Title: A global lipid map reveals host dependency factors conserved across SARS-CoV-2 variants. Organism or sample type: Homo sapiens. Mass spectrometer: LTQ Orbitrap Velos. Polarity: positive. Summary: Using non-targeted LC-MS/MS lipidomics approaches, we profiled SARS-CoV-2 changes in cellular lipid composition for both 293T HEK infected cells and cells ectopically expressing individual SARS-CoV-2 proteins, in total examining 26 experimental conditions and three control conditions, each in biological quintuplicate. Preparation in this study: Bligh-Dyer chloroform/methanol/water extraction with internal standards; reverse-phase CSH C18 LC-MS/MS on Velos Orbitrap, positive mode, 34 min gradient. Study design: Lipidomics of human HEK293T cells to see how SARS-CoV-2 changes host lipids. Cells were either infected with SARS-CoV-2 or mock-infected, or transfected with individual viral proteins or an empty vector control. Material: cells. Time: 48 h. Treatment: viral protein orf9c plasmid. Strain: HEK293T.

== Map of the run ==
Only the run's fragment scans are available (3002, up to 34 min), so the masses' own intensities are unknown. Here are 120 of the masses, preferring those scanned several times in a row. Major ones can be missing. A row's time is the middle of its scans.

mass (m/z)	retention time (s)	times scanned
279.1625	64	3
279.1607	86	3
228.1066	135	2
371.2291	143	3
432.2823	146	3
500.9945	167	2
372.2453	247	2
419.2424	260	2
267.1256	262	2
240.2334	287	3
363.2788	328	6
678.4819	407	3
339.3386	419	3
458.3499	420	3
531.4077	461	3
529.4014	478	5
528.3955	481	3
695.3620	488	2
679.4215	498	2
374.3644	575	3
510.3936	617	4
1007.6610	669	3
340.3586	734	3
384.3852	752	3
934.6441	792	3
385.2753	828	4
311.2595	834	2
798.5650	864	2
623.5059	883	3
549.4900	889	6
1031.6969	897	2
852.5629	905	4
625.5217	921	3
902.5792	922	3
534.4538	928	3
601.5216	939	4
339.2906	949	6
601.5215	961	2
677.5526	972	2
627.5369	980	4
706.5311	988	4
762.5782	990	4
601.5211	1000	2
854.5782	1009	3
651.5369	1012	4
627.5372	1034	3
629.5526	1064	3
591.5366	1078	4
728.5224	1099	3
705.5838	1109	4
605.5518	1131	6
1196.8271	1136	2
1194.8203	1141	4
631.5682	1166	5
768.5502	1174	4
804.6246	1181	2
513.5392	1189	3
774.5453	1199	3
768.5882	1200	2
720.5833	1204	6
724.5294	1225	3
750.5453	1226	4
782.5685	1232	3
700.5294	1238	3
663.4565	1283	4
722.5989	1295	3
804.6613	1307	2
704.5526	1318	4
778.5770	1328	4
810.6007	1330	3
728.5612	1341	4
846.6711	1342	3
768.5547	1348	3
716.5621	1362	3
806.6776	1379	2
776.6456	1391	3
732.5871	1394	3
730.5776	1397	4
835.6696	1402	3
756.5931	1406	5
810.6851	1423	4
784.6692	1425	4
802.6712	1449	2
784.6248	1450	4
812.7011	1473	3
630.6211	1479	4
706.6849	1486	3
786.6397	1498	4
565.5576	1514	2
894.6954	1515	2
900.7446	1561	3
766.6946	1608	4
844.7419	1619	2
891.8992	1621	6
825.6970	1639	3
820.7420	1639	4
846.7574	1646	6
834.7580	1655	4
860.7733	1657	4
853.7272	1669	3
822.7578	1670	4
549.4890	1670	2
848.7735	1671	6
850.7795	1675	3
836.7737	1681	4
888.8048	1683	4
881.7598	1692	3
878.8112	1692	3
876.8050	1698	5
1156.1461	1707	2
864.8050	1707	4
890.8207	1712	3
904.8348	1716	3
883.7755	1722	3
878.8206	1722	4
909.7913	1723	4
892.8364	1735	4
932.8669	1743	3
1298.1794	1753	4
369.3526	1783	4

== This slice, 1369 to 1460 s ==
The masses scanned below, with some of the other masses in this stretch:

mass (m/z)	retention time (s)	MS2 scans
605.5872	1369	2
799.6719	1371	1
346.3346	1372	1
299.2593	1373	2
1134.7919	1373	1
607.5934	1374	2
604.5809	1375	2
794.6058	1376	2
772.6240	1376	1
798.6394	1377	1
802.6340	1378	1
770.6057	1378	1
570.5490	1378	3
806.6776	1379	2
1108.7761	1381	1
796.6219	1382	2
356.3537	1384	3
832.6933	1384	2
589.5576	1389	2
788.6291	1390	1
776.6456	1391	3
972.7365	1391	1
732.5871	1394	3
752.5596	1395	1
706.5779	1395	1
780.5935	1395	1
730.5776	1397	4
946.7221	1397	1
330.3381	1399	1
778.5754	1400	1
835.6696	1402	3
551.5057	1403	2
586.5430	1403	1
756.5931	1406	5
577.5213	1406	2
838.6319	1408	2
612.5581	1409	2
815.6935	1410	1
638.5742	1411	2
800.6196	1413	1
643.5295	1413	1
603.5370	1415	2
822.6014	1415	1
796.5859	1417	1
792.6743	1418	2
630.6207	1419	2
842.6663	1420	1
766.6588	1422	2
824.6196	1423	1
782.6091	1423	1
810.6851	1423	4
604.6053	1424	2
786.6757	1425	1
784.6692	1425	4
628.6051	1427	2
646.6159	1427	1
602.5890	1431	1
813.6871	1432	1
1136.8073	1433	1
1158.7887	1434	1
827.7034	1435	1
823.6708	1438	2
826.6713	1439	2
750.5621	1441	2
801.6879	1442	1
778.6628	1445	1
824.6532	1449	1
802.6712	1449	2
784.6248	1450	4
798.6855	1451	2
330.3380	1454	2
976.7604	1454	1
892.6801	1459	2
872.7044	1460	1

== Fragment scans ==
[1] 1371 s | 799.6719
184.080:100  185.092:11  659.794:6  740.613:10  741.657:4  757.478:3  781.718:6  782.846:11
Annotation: Tentative composition C46H92N2O6P+.

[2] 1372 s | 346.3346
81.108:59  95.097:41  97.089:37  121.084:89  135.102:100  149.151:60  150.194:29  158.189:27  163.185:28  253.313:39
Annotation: Fragments with one fitting formula: 135.102 C6H15O3+.

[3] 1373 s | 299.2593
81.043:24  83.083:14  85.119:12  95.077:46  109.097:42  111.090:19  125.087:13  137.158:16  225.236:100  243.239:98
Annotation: The ion is C18H35O3+. This scan alone may not settle the call. Some main peaks are unassigned, so the spectrum may be mixed.

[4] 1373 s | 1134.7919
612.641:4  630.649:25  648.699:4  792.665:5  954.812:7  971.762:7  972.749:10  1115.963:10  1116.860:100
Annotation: Tentative composition C60H112NO18+. This scan alone may not settle the call. Some main peaks are unassigned, so the spectrum may be mixed.

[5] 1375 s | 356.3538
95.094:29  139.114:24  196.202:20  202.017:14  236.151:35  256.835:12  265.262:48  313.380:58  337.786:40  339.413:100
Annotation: The ion is C22H46NO2+. Some main peaks are unassigned, so the spectrum may be mixed.

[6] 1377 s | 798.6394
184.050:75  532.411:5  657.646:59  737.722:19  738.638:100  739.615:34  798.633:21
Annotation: Tentative composition C46H89NO7P+. This scan alone may not settle the call.

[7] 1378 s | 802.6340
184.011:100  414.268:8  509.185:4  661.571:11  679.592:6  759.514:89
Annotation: Tentative composition C45H89NO8P+. This scan alone may not settle the call.

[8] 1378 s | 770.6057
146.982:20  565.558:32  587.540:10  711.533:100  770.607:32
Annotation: C42H86NNaO7P+; most likely C42H86NO7P as [M+Na]+. No structure assigned. Likely class: Glycerophospholipids.
Peaks:
  m/z 146.982 C2H5NaO4P+
  m/z 565.558 C37H73O3+
  m/z 587.540 C37H72NaO3+ loss of C5H14NO4P
  m/z 711.533 C39H77NaO7P+ loss of C3H9N
  m/z 770.607 C42H86NNaO7P+ (precursor)

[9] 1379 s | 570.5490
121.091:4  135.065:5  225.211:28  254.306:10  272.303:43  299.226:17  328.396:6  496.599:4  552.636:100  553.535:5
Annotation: Tentative composition C35H72NO4+. This scan alone may not settle the call. Some main peaks are unassigned, so the spectrum may be mixed.

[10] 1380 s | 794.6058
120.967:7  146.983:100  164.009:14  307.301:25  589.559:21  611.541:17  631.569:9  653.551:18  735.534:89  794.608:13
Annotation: A weak lead: PC O-36:2, C44H86NO7P, [M+Na]+.
Peaks:
  m/z 146.983 C2H5NaO4P+
  m/z 164.009 C2H8NNaO4P+
  m/z 307.301 C21H39O+
  m/z 589.559 C39H73O3+
  m/z 631.569 C41H75O4+
  m/z 735.534 C41H77NaO7P+ loss of C3H9N
  m/z 794.608 C44H86NNaO7P+ (precursor)

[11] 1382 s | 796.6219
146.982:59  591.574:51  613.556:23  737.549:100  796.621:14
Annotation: Tentative composition C44H88NNaO7P+. Likely class: Glycerophospholipids.
Peaks:
  m/z 146.982 C2H5NaO4P+
  m/z 591.574 C39H75O3+
  m/z 737.549 C41H79NaO7P+ loss of C3H9N
  m/z 796.621 C44H88NNaO7P+ (precursor)

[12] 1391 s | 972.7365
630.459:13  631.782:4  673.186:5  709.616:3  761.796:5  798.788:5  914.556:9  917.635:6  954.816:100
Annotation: Tentative composition C54H102NO13+. This scan alone may not settle the call.

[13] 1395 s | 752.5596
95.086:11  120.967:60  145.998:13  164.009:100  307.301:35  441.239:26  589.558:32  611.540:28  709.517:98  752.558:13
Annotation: Tentative composition C41H80NNaO7P+. This scan alone may not settle the call.
Peaks:
  m/z 95.086 C7H11+
  m/z 145.998 C2H6NNaO3P+
  m/z 164.009 C2H8NNaO4P+
  m/z 307.301 C21H39O+
  m/z 441.239 C21H39NaO6P+
  m/z 589.558 C39H73O3+ loss of C2H7NNaO4P
  m/z 611.540 C39H72NaO3+ loss of C2H8NO4P
  m/z 709.517 C39H75NaO7P+ loss of C2H5N
  m/z 752.558 C41H80NNaO7P+ (precursor)

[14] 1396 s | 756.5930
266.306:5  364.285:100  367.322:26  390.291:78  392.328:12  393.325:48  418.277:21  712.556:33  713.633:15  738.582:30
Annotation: C43H83NO7P+; most likely C43H82NO7P as [M+H]+. No structure assigned. Likely class: Glycerophospholipids.
Peaks:
  m/z 364.285 C22H38NO3+
  m/z 367.322 C23H43O3+
  m/z 393.325 C24H43NO3+•
  m/z 738.582 C43H81NO6P+ loss of H2O

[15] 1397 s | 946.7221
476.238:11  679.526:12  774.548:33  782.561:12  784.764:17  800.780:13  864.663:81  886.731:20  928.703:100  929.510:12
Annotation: Tentative composition C52H100NO13+.

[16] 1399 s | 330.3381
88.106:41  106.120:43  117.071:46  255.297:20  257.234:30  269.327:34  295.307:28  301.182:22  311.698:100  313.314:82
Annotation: Tentative composition C20H44NO2+. Some main peaks are unassigned, so the spectrum may be mixed.

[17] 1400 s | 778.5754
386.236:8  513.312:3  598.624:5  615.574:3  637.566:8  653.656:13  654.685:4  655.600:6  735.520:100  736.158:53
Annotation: Lipid PE O-38:3 (C43H82NO7P, [M+Na]+); chains and positions are not fixed. This ion alone may not settle the call.
Peaks:
  m/z 735.520 C40H75NNaO7P+•

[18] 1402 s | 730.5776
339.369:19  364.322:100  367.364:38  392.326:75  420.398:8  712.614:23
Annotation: Tentative composition C41H81NO7P+. This scan alone may not settle the call.

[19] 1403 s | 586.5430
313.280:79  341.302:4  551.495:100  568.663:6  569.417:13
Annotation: Tentative composition C35H72NO5+. This scan alone may not settle the call.

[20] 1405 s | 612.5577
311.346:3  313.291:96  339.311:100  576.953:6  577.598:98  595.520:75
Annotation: Tentative composition C37H74NO5+.

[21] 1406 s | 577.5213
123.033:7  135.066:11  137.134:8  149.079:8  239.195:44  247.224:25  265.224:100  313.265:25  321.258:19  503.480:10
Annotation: The ion is C37H69O4+. This scan alone may not settle the call. Some main peaks are unassigned, so the spectrum may be mixed.

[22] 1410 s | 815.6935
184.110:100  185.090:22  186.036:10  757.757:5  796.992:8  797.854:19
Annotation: A weak lead: SM 42:2;O2, C47H93N2O6P, [M+H]+. What was isolated is the M+2 isotope of that ion.

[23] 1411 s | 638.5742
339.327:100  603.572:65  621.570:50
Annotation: Tentative composition C39H76NO5+.
Peaks:
  m/z 339.327 C22H43O2+

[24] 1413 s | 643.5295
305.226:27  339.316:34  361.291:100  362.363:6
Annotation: Tentative composition C39H72NaO5+. This scan alone may not settle the call.

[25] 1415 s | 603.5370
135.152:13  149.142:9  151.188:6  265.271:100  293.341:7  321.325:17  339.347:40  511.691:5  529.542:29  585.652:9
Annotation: Tentative composition C39H71O4+. Some main peaks are unassigned, so the spectrum may be mixed.

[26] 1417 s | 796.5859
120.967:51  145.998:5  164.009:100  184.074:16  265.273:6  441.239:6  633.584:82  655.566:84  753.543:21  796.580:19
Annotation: Tentative composition C43H84NNaO8P+. Likely class: Glycerophospholipids.
Peaks:
  m/z 145.998 C2H6NNaO3P+
  m/z 164.009 C2H8NNaO4P+
  m/z 441.239 C21H39NaO6P+
  m/z 655.566 C41H76NaO4+ loss of C2H8NO4P
  m/z 753.543 C41H79NaO8P+ loss of C2H5N
  m/z 796.580 C43H84NNaO8P+ (precursor)

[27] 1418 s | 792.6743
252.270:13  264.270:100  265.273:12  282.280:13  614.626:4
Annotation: Likely the lipid HexCer 42:2;O2 (C48H91NO8, [M+H-H2O]+).
Peaks:
  m/z 252.270 C17H34N+
  m/z 264.270 C18H34N+
  m/z 282.280 C18H36NO+

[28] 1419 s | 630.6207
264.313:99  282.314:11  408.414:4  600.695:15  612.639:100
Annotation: The ion is C42H80NO2+. This scan alone may not settle the call. Some main peaks are unassigned, so the spectrum may be mixed.

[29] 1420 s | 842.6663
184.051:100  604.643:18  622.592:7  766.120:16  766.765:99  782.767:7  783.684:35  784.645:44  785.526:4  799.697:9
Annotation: Tentative composition C48H93NO8P+. Some main peaks are unassigned, so the spectrum may be mixed.

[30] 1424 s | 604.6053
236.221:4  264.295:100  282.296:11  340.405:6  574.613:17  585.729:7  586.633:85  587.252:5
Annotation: Tentative composition C40H78NO2+. This scan alone may not settle the call. Some main peaks are unassigned, so the spectrum may be mixed.

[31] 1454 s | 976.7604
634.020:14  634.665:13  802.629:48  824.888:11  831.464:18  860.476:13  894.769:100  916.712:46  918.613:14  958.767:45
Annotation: Tentative composition C54H104NO13+. What was isolated is the M+2 isotope of that ion.

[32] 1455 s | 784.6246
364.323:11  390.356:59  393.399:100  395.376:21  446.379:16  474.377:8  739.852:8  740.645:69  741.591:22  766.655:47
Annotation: The ion is C45H87NO7P+. This scan alone may not settle the call.

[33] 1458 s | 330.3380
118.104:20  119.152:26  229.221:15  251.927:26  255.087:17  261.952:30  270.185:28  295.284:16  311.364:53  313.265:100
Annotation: Tentative composition C20H44NO2+. Some main peaks are unassigned, so the spectrum may be mixed.

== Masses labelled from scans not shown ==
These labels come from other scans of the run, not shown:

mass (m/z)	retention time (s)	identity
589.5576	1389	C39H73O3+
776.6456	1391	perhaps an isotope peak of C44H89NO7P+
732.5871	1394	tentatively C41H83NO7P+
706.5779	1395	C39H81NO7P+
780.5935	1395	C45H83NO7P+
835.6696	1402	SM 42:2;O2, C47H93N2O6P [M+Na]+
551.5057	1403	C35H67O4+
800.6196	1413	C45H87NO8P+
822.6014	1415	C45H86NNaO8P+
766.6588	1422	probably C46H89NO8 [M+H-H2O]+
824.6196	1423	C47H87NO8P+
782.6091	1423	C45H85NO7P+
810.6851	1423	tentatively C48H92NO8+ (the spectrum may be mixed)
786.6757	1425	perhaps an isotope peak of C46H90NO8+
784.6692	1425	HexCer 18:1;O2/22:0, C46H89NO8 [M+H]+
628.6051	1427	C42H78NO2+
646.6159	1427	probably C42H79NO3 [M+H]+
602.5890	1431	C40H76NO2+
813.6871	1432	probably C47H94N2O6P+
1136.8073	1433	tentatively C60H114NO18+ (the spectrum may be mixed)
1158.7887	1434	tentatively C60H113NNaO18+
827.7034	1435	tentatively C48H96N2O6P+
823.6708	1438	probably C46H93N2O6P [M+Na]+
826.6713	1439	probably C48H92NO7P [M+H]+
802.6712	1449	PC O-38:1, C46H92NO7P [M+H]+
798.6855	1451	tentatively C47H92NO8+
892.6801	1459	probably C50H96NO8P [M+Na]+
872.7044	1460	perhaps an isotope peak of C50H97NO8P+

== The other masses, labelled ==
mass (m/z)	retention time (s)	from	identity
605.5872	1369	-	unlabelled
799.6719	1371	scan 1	tentatively C46H92N2O6P+
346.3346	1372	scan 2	unlabelled
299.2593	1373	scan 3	probably C18H35O3+ (the spectrum may be mixed)
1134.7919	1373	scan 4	tentatively C60H112NO18+ (the spectrum may be mixed)
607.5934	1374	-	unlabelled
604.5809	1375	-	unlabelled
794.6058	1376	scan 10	tentatively PC O-36:2, C44H86NO7P [M+Na]+
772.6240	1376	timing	probably [M+H]+ of the molecule that gives 794.6058 (tentatively PC O-36:2)
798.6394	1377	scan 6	tentatively C46H89NO7P+
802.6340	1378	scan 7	tentatively C45H89NO8P+
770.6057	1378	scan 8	probably C42H86NO7P [M+Na]+
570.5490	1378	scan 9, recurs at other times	tentatively C35H72NO4+ (the spectrum may be mixed) (perhaps background, or a peak's tail)
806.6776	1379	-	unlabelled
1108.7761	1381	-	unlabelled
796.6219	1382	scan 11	tentatively C44H88NNaO7P+
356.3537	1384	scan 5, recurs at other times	probably C22H46NO2+ (the spectrum may be mixed) (perhaps background, or a peak's tail)
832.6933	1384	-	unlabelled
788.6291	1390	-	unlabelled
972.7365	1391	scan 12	tentatively C54H102NO13+
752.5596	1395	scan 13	tentatively C41H80NNaO7P+
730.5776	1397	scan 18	tentatively C41H81NO7P+
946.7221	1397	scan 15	tentatively C52H100NO13+
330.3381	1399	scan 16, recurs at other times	tentatively C20H44NO2+ (the spectrum may be mixed) (perhaps background, or a peak's tail)
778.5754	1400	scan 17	likely PE O-38:3, C43H82NO7P [M+Na]+
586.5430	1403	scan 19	tentatively C35H72NO5+
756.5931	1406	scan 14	probably C43H82NO7P [M+H]+
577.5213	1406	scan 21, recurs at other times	probably C37H69O4+ (the spectrum may be mixed) (perhaps background, or a peak's tail)
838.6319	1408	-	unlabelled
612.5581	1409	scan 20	tentatively C37H74NO5+
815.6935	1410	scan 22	perhaps an isotope peak of C47H94N2O6P+
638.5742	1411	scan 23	tentatively C39H76NO5+
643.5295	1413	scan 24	tentatively C39H72NaO5+
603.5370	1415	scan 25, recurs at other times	tentatively C39H71O4+ (the spectrum may be mixed) (perhaps background, or a peak's tail)
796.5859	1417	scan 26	tentatively C43H84NNaO8P+
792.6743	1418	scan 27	likely HexCer 42:2;O2, C48H91NO8 [M+H-H2O]+
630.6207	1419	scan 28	probably C42H80NO2+ (the spectrum may be mixed)
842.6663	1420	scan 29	tentatively C48H93NO8P+ (the spectrum may be mixed)
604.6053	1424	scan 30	tentatively C40H78NO2+ (the spectrum may be mixed)
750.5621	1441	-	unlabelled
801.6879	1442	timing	probably [M+H]+ of the molecule that gives 823.6708 (C46H93N2O6P)
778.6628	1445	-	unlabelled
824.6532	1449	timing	probably [M+Na]+ of the molecule that gives 802.6712 (PC O-38:1)
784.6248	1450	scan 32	probably C45H87NO7P+
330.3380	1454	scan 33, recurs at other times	tentatively C20H44NO2+ (the spectrum may be mixed) (perhaps background, or a peak's tail)
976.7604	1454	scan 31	perhaps an isotope peak of C54H104NO13+

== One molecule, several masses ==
- At 1376 s, 2 masses probably come from one molecule, tentatively PC O-36:2 (C44H86NO7P): 794.6058 [M+Na]+ and 772.6240 [M+H]+.
- At 1438 s, 2 masses probably come from one molecule, C46H93N2O6P: 823.6708 [M+Na]+ and 801.6879 [M+H]+.
- At 1449 s, 2 masses probably come from one molecule, PC O-38:1 (C46H92NO7P): 802.6712 [M+H]+ and 824.6532 [M+Na]+.